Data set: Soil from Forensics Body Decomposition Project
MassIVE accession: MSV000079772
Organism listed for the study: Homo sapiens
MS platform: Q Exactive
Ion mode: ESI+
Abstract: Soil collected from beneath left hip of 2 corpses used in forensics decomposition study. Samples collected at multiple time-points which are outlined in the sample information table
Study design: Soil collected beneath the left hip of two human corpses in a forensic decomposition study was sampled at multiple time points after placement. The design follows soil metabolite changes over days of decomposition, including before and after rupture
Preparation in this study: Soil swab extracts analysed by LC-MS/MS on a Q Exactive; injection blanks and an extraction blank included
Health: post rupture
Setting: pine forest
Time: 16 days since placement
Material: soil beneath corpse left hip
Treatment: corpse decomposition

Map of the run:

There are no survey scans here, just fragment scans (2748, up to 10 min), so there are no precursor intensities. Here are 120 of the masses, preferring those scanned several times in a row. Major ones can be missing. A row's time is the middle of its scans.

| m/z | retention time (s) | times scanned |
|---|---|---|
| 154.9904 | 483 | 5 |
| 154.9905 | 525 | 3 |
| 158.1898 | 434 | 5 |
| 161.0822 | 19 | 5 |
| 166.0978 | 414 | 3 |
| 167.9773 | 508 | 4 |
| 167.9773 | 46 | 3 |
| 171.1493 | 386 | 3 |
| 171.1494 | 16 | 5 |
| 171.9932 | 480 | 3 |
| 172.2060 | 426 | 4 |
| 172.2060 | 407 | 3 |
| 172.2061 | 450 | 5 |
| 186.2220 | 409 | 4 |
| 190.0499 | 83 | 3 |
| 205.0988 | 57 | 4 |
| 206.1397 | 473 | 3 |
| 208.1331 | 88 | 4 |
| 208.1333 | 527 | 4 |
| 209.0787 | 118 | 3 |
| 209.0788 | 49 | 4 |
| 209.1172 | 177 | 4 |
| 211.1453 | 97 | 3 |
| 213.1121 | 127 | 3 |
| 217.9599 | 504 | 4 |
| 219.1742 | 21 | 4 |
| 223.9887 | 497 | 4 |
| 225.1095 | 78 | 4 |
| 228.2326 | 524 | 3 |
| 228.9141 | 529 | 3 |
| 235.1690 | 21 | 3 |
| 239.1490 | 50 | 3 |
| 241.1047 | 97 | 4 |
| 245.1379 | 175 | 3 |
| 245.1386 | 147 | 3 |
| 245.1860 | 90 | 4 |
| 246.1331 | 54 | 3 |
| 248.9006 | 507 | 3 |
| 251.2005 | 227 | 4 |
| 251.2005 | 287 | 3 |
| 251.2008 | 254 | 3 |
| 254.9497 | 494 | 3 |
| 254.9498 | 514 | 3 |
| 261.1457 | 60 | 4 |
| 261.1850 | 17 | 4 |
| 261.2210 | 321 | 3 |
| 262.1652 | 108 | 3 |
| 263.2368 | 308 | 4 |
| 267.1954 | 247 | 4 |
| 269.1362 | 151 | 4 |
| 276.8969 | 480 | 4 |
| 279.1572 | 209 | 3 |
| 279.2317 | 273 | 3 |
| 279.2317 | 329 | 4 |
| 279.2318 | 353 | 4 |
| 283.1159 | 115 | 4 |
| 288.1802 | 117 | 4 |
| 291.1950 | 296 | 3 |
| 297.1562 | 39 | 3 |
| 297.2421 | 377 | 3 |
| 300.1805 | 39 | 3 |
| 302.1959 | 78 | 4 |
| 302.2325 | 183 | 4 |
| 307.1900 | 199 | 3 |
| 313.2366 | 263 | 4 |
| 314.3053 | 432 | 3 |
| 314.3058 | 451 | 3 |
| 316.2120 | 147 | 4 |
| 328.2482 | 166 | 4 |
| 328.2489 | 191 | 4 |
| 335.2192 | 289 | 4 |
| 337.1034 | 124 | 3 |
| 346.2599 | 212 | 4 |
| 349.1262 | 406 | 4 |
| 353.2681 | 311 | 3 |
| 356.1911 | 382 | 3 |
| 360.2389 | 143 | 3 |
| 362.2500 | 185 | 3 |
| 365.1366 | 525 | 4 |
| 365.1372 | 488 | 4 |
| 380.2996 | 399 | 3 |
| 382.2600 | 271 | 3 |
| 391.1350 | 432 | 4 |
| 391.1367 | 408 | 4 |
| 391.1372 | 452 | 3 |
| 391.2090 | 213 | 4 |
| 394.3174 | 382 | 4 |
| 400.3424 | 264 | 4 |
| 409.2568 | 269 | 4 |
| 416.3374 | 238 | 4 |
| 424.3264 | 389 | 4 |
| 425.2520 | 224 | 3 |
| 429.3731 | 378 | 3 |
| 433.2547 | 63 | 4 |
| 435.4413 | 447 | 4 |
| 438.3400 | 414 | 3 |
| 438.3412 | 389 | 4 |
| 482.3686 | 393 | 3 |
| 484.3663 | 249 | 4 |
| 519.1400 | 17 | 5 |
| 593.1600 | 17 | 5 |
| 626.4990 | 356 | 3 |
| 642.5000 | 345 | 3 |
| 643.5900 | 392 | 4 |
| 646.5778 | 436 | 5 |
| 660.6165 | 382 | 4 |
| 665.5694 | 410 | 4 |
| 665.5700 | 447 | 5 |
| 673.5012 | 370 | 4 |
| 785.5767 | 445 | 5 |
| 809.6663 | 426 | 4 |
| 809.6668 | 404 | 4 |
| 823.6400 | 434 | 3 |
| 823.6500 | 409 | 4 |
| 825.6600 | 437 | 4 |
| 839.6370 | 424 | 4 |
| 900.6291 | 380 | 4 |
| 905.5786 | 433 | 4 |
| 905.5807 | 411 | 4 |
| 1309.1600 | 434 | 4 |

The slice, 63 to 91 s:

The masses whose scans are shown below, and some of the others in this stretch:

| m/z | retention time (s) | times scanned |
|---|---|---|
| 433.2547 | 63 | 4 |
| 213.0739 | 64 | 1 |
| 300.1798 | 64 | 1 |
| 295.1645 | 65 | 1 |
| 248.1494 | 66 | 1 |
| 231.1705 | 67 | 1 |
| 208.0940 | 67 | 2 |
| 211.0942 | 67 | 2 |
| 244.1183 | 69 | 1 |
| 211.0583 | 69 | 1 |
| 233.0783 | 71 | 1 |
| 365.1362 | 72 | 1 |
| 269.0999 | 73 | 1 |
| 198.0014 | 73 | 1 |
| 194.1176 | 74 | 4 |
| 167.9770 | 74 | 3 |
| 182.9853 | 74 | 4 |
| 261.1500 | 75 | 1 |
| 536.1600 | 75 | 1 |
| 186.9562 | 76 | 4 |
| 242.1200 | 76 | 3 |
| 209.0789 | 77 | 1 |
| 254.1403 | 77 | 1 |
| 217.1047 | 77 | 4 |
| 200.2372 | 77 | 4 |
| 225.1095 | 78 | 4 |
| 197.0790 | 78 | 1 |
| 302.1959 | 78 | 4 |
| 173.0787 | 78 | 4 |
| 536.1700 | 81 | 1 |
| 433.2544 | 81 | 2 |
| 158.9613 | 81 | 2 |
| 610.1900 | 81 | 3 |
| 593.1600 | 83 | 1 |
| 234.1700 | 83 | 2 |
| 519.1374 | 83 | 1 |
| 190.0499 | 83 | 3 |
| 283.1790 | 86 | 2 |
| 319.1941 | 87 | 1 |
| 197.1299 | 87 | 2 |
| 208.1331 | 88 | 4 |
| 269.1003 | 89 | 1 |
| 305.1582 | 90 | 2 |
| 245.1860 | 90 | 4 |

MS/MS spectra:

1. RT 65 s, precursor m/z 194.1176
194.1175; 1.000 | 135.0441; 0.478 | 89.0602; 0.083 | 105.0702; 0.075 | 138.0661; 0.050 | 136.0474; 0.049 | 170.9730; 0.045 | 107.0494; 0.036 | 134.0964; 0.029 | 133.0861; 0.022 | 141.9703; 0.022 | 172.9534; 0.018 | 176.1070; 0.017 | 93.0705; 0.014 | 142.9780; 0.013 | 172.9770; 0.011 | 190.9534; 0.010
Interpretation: The ion is C11H16NO2+. (p = 0.99).
Peaks: 194.1175 = precursor; 135.0441 = C8H7O2+ (C3H9N lost); 134.0964 = C9H12N+ (C2H4O2 lost); 107.0494 = C7H7O+ (C4H9NO lost); 105.0702 = C8H9+ (C3H7NO2 lost)

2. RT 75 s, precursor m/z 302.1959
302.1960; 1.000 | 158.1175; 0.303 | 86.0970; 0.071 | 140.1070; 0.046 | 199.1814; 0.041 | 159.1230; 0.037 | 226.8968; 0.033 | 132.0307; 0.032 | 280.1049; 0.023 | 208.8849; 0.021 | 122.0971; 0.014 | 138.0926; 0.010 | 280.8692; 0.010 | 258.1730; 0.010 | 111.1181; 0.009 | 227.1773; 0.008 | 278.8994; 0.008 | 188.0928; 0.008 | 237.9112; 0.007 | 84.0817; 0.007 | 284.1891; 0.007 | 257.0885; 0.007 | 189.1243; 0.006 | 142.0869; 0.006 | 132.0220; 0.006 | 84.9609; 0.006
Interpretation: Tentatively Trachelanthine, CC(C)C(O)(C(=O)OCC1CC[N+]2([O-])CCCC12)C(C)O or a related isomer (C15H27NO5, [M+H]+). (p = 0.64). Class: Pyrrolizidines.
Peaks: 302.1960 = precursor; 158.1175 = C8H16NO2+ (C7H12O3 lost); 140.1070 = C8H14NO+ (C7H14O4 lost); 122.0971 = C8H12N+ (C7H16O5 lost); 86.0970 = C5H12N+
Ranked candidates for C15H27NO5 [M+H]+: Trachelanthine, CC(C)C(O)(C(=O)OCC1CC[N+]2([O-])CCCC12)C(C)O, p=0.28; Megalanthonine, CC(C)C(O)(C(=O)OCC1CCN2CCC(O)C12)C(C)O, p=0.20; CC(C)C(O)(C(=O)OC1CCN2CCC(CO)C12)C(C)O, p=0.04; something else, p=0.48

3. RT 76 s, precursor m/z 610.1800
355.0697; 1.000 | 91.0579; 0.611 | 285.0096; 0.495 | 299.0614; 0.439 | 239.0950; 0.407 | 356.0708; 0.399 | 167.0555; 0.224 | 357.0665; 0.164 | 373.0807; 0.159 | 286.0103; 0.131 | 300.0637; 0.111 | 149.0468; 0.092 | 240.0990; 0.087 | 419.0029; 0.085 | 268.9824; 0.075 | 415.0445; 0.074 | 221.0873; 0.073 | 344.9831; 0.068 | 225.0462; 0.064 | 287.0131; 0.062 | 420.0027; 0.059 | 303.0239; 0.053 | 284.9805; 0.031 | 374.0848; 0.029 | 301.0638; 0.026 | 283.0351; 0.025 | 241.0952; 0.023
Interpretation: Likely siloxane background ion. (p = 0.95)

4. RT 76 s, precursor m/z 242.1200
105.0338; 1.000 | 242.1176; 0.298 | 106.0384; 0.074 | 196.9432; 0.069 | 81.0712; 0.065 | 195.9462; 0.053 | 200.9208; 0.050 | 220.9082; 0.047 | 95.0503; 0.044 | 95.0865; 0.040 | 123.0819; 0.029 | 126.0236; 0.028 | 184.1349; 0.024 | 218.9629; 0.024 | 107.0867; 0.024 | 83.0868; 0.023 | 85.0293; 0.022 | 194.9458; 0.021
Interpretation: Tentative composition C15H16NO2+. (p = 0.85).
Peaks: 242.1176 = precursor; 105.0338 = C7H5O+ (C8H11NO lost)

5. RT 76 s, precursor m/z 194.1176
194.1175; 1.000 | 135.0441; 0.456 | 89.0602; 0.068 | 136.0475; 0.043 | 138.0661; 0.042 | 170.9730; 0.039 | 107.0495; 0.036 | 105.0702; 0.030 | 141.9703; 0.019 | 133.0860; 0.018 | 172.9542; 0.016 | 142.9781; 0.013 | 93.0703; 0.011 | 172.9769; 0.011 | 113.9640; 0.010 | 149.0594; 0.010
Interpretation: The ion is C11H16NO2+. (p = 0.99).
Peaks: 194.1175 = precursor; 135.0441 = C8H7O2+ (C3H9N lost); 107.0495 = C7H7O+ (C4H9NO lost); 105.0702 = C8H9+ (C3H7NO2 lost)

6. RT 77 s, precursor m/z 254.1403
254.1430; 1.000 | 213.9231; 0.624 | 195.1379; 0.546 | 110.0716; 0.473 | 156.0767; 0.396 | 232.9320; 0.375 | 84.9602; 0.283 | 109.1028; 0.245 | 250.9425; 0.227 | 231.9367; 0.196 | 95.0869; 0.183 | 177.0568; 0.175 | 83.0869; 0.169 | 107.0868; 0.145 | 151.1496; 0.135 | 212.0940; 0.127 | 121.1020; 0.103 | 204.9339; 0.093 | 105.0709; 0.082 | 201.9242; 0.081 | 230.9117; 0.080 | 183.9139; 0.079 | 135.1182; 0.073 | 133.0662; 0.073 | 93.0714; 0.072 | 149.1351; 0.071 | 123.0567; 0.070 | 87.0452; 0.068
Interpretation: Losses from the precursor: C3H6 to 212.0940. Low-mass fragments fit 110.0716 C5H8N3+. Commonly read as 110.0716 (histidine immonium), though other structures fit.

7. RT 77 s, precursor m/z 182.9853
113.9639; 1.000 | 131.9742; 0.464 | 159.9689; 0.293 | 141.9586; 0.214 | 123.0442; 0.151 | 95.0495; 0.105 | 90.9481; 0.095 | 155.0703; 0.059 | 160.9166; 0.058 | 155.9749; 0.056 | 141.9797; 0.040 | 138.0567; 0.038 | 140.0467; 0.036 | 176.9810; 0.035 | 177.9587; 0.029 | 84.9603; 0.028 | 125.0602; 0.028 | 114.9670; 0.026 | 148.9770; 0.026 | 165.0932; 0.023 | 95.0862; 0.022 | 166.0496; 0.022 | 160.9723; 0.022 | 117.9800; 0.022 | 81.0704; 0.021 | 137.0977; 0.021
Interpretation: Likely iron adduct ion: FeC5H7N2O2+. This scan alone may not settle the call. (p = 0.76)

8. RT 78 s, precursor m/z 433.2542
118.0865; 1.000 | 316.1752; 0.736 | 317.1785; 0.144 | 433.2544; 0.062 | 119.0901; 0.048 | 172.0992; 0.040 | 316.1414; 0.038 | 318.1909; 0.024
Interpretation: Tentative formulas, best first: C20H37N2O8+ 0.46. Low-mass fragments fit 118.0865 C5H12NO2+.

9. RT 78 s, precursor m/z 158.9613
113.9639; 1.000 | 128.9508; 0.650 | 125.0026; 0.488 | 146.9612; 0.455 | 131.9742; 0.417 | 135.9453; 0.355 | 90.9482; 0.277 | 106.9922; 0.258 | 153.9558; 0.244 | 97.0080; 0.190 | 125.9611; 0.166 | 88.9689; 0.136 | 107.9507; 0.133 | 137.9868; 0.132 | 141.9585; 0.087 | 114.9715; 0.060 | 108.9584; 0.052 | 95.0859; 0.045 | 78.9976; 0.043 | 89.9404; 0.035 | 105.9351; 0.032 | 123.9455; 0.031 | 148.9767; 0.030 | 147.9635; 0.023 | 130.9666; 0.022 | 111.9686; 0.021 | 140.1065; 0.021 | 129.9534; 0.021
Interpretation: Likely salt cluster ion. (p = 0.80)

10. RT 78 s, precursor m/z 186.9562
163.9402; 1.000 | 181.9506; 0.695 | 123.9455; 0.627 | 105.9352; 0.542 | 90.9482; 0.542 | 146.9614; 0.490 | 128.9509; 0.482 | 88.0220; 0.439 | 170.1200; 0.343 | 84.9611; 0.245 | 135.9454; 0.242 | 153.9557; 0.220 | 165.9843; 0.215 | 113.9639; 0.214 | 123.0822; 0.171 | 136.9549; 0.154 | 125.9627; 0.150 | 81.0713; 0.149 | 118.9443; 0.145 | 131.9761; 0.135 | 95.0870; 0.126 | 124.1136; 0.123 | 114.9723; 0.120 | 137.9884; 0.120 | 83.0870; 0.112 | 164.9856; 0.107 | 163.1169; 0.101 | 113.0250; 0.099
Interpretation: Likely inorganic or metal-containing ion. (p = 0.80)

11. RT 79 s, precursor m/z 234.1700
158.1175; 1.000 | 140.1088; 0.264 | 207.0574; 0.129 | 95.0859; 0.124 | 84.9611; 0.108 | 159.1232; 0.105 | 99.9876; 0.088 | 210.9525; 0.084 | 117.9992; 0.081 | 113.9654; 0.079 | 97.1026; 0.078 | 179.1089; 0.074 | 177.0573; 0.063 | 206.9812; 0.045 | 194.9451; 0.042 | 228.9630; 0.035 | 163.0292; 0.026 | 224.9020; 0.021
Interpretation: Ion C11H24NO4+, likely [M+H]+ of C11H23NO4; structure open. (p = 0.86).
Peaks: 158.1175 = C8H16NO2+ (C3H8O2 lost); 95.0859 = C7H11+

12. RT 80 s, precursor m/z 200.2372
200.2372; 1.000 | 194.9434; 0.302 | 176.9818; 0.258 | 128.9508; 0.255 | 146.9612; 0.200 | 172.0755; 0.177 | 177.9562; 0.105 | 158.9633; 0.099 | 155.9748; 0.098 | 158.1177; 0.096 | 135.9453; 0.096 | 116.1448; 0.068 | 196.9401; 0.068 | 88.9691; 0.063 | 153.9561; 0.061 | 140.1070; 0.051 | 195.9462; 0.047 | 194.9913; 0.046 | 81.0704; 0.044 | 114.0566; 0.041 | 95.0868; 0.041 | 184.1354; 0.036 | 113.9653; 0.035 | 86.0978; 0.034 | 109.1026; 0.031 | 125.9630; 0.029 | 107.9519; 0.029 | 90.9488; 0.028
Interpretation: Likely inorganic or metal-containing ion. (p = 0.80)

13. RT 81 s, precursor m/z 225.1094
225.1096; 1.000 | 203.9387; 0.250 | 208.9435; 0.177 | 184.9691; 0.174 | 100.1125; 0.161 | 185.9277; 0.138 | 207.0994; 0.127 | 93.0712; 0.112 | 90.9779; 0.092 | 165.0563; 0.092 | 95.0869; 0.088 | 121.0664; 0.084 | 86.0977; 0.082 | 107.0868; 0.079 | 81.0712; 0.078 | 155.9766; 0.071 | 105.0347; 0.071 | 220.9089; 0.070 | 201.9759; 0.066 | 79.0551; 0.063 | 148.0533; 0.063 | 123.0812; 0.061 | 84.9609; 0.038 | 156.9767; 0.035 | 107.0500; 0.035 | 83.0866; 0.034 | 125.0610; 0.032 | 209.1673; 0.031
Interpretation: Losses from the precursor: H2O to 207.0994.

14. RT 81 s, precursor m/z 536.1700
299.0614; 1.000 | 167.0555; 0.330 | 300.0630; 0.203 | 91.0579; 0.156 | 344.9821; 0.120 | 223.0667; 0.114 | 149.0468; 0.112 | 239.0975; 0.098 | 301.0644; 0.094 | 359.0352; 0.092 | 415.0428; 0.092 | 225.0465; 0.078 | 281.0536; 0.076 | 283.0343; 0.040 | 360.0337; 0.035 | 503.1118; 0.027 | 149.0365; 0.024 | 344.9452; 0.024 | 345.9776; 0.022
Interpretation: Likely siloxane background ion. (p = 0.95)

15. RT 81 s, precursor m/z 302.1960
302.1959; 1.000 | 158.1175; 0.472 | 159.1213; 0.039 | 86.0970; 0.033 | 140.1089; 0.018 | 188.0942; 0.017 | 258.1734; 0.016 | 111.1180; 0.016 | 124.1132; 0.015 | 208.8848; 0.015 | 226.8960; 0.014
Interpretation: Level 2: Trachelanthine | C15H27NO5 | [M+H]+ | CC(C)C(O)(C(=O)OCC1CC[N+]2([O-])CCCC12)C(C)O A positional isomer or stereoisomer could give the same spectrum. (Pyrrolizidines).
Peaks: 302.1959 = precursor; 158.1175 = C8H16NO2+ (*OCC1CC[N+]2([O-])CCCC12); 124.1132 = C8H14N+ (C7H14O5 lost)

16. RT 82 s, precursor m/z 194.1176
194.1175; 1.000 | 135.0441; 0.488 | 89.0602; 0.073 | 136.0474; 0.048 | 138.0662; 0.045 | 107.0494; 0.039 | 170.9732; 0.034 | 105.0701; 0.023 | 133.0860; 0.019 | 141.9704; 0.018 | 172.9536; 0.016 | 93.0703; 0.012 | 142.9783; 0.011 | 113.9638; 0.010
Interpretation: The ion is C11H16NO2+. (p = 0.99).
Peaks: 194.1175 = precursor; 135.0441 = C8H7O2+ (C3H9N lost); 107.0494 = C7H7O+ (C4H9NO lost); 105.0701 = C8H9+ (C3H7NO2 lost)

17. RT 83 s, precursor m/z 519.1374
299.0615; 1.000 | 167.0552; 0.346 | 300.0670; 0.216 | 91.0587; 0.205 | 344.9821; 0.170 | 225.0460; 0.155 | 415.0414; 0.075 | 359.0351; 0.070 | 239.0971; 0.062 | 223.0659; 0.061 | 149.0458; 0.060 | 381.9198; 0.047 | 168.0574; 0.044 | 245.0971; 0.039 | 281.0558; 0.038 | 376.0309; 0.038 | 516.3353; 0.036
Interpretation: Likely siloxane background ion. (p = 0.95)

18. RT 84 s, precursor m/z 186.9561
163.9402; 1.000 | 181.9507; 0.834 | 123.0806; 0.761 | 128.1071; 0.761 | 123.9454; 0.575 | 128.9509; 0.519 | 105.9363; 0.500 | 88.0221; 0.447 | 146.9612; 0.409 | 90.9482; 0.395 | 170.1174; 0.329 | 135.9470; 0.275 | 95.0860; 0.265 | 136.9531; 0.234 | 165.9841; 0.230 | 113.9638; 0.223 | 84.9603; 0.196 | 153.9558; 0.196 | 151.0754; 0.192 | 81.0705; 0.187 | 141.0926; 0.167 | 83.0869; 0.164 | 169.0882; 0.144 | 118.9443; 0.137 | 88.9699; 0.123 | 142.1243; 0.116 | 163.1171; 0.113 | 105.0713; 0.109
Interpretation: Likely inorganic or metal-containing ion. This scan alone may not settle the call. (p = 0.78)

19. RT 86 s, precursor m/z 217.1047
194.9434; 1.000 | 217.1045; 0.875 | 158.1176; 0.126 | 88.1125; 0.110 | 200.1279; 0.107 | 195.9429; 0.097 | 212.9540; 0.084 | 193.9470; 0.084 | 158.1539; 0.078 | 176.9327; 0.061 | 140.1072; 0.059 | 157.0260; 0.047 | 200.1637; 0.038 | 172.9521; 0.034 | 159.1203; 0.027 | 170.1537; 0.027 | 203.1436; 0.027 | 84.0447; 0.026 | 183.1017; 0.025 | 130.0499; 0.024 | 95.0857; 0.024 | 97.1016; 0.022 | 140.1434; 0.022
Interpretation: Likely inorganic or metal-containing ion. (p = 0.80)

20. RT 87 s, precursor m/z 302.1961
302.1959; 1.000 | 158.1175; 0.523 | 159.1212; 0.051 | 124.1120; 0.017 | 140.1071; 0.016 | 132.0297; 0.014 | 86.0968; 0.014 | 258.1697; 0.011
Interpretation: [M+H]+ of Trachelanthine (C15H27NO5); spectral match. CC(C)C(O)(C(=O)OCC1CC[N+]2([O-])CCCC12)C(C)O. Belongs to Organoheterocyclic compounds > Pyrrolizidines.
Peaks: 302.1959 = precursor; 258.1697 = C13H24NO4+ (C2H4O lost); 158.1175 = C8H16NO2+ (*OCC1CC[N+]2([O-])CCCC12); 140.1071 = C8H14NO+ (*CC1CC[N+]2([O-])CCCC12); 124.1120 = C8H14N+ (C7H14O5 lost)

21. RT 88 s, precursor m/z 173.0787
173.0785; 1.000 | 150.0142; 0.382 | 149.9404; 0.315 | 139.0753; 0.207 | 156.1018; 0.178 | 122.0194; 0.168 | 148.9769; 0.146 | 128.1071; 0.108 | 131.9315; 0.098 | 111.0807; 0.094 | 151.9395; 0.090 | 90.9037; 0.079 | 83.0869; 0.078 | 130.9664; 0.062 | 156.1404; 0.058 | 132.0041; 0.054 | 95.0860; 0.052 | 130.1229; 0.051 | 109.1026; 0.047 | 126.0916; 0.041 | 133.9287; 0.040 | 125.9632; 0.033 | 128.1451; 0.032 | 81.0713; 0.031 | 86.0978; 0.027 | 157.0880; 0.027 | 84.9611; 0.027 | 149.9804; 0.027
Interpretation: Tentative composition C6H14NaO4+. This spectrum alone may not be enough to confirm it. Much of the strong signal is not assigned to this ion.

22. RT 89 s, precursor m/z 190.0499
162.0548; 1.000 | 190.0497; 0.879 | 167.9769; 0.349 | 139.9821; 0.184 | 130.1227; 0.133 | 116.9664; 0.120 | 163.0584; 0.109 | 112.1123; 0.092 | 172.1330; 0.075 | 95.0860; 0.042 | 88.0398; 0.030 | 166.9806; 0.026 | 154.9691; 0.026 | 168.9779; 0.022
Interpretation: Likely Kynurenic acid, O=C(O)c1cc(=O)c2ccccc2[nH]1 (C10H7NO3, [M+H]+). (p = 0.75). Class: Quinolines and derivatives.
Peaks: 190.0497 = precursor; 162.0548 = C9H8NO2+ (CO lost)
Ranked candidates for C10H7NO3 [M+H]+: Kynurenic acid, O=C(O)c1cc(=O)c2ccccc2[nH]1, p=0.75; something else, p=0.25

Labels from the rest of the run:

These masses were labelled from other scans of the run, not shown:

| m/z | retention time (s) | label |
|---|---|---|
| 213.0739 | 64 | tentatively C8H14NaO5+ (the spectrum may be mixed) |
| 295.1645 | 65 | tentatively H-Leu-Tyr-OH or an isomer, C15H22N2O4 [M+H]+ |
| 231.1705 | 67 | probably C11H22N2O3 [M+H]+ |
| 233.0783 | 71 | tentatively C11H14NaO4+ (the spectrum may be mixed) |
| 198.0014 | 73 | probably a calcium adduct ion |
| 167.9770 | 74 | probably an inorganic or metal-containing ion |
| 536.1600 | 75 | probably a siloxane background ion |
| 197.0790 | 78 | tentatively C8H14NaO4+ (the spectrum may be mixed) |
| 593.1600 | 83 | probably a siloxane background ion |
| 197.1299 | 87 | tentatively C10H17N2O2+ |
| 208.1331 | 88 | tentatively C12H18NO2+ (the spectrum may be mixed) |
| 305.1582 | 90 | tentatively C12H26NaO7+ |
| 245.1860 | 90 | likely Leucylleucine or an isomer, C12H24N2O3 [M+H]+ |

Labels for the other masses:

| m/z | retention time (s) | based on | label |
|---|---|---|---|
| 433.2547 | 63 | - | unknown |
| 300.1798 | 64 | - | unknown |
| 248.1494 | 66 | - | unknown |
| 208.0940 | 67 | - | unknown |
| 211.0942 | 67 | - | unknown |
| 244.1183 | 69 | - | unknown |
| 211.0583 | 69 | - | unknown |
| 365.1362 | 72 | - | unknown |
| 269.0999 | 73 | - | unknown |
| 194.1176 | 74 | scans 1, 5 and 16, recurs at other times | C11H16NO2+ (perhaps background, or a peak's tail) |
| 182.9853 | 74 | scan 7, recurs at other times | probably an iron adduct ion (perhaps background, or a peak's tail) |
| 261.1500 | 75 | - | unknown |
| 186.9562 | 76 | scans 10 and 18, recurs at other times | probably an inorganic or metal-containing ion (perhaps background, or a peak's tail) |
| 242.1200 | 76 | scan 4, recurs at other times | tentatively C15H16NO2+ (perhaps background, or a peak's tail) |
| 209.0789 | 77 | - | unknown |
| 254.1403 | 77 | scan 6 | unknown |
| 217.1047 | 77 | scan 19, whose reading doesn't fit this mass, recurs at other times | unknown (perhaps background, or a peak's tail) |
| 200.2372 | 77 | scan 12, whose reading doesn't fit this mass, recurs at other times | unknown (perhaps background, or a peak's tail) |
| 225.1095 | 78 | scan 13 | unknown |
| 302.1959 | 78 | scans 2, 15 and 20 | putatively Trachelanthine, C15H27NO5 [M+H]+ |
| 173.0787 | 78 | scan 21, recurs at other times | tentatively C6H14NaO4+ (the spectrum may be mixed) (perhaps background, or a peak's tail) |
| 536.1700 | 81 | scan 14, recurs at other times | probably a siloxane background ion (perhaps background, or a peak's tail) |
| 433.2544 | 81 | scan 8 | unknown |
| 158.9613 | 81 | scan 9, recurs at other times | probably a salt cluster ion (perhaps background, or a peak's tail) |
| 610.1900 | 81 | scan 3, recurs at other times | probably a siloxane background ion (perhaps background, or a peak's tail) |
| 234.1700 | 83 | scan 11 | probably C11H23NO4 [M+H]+ |
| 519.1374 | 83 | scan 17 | probably a siloxane background ion |
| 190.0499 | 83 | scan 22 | likely Kynurenic acid, C10H7NO3 [M+H]+ |
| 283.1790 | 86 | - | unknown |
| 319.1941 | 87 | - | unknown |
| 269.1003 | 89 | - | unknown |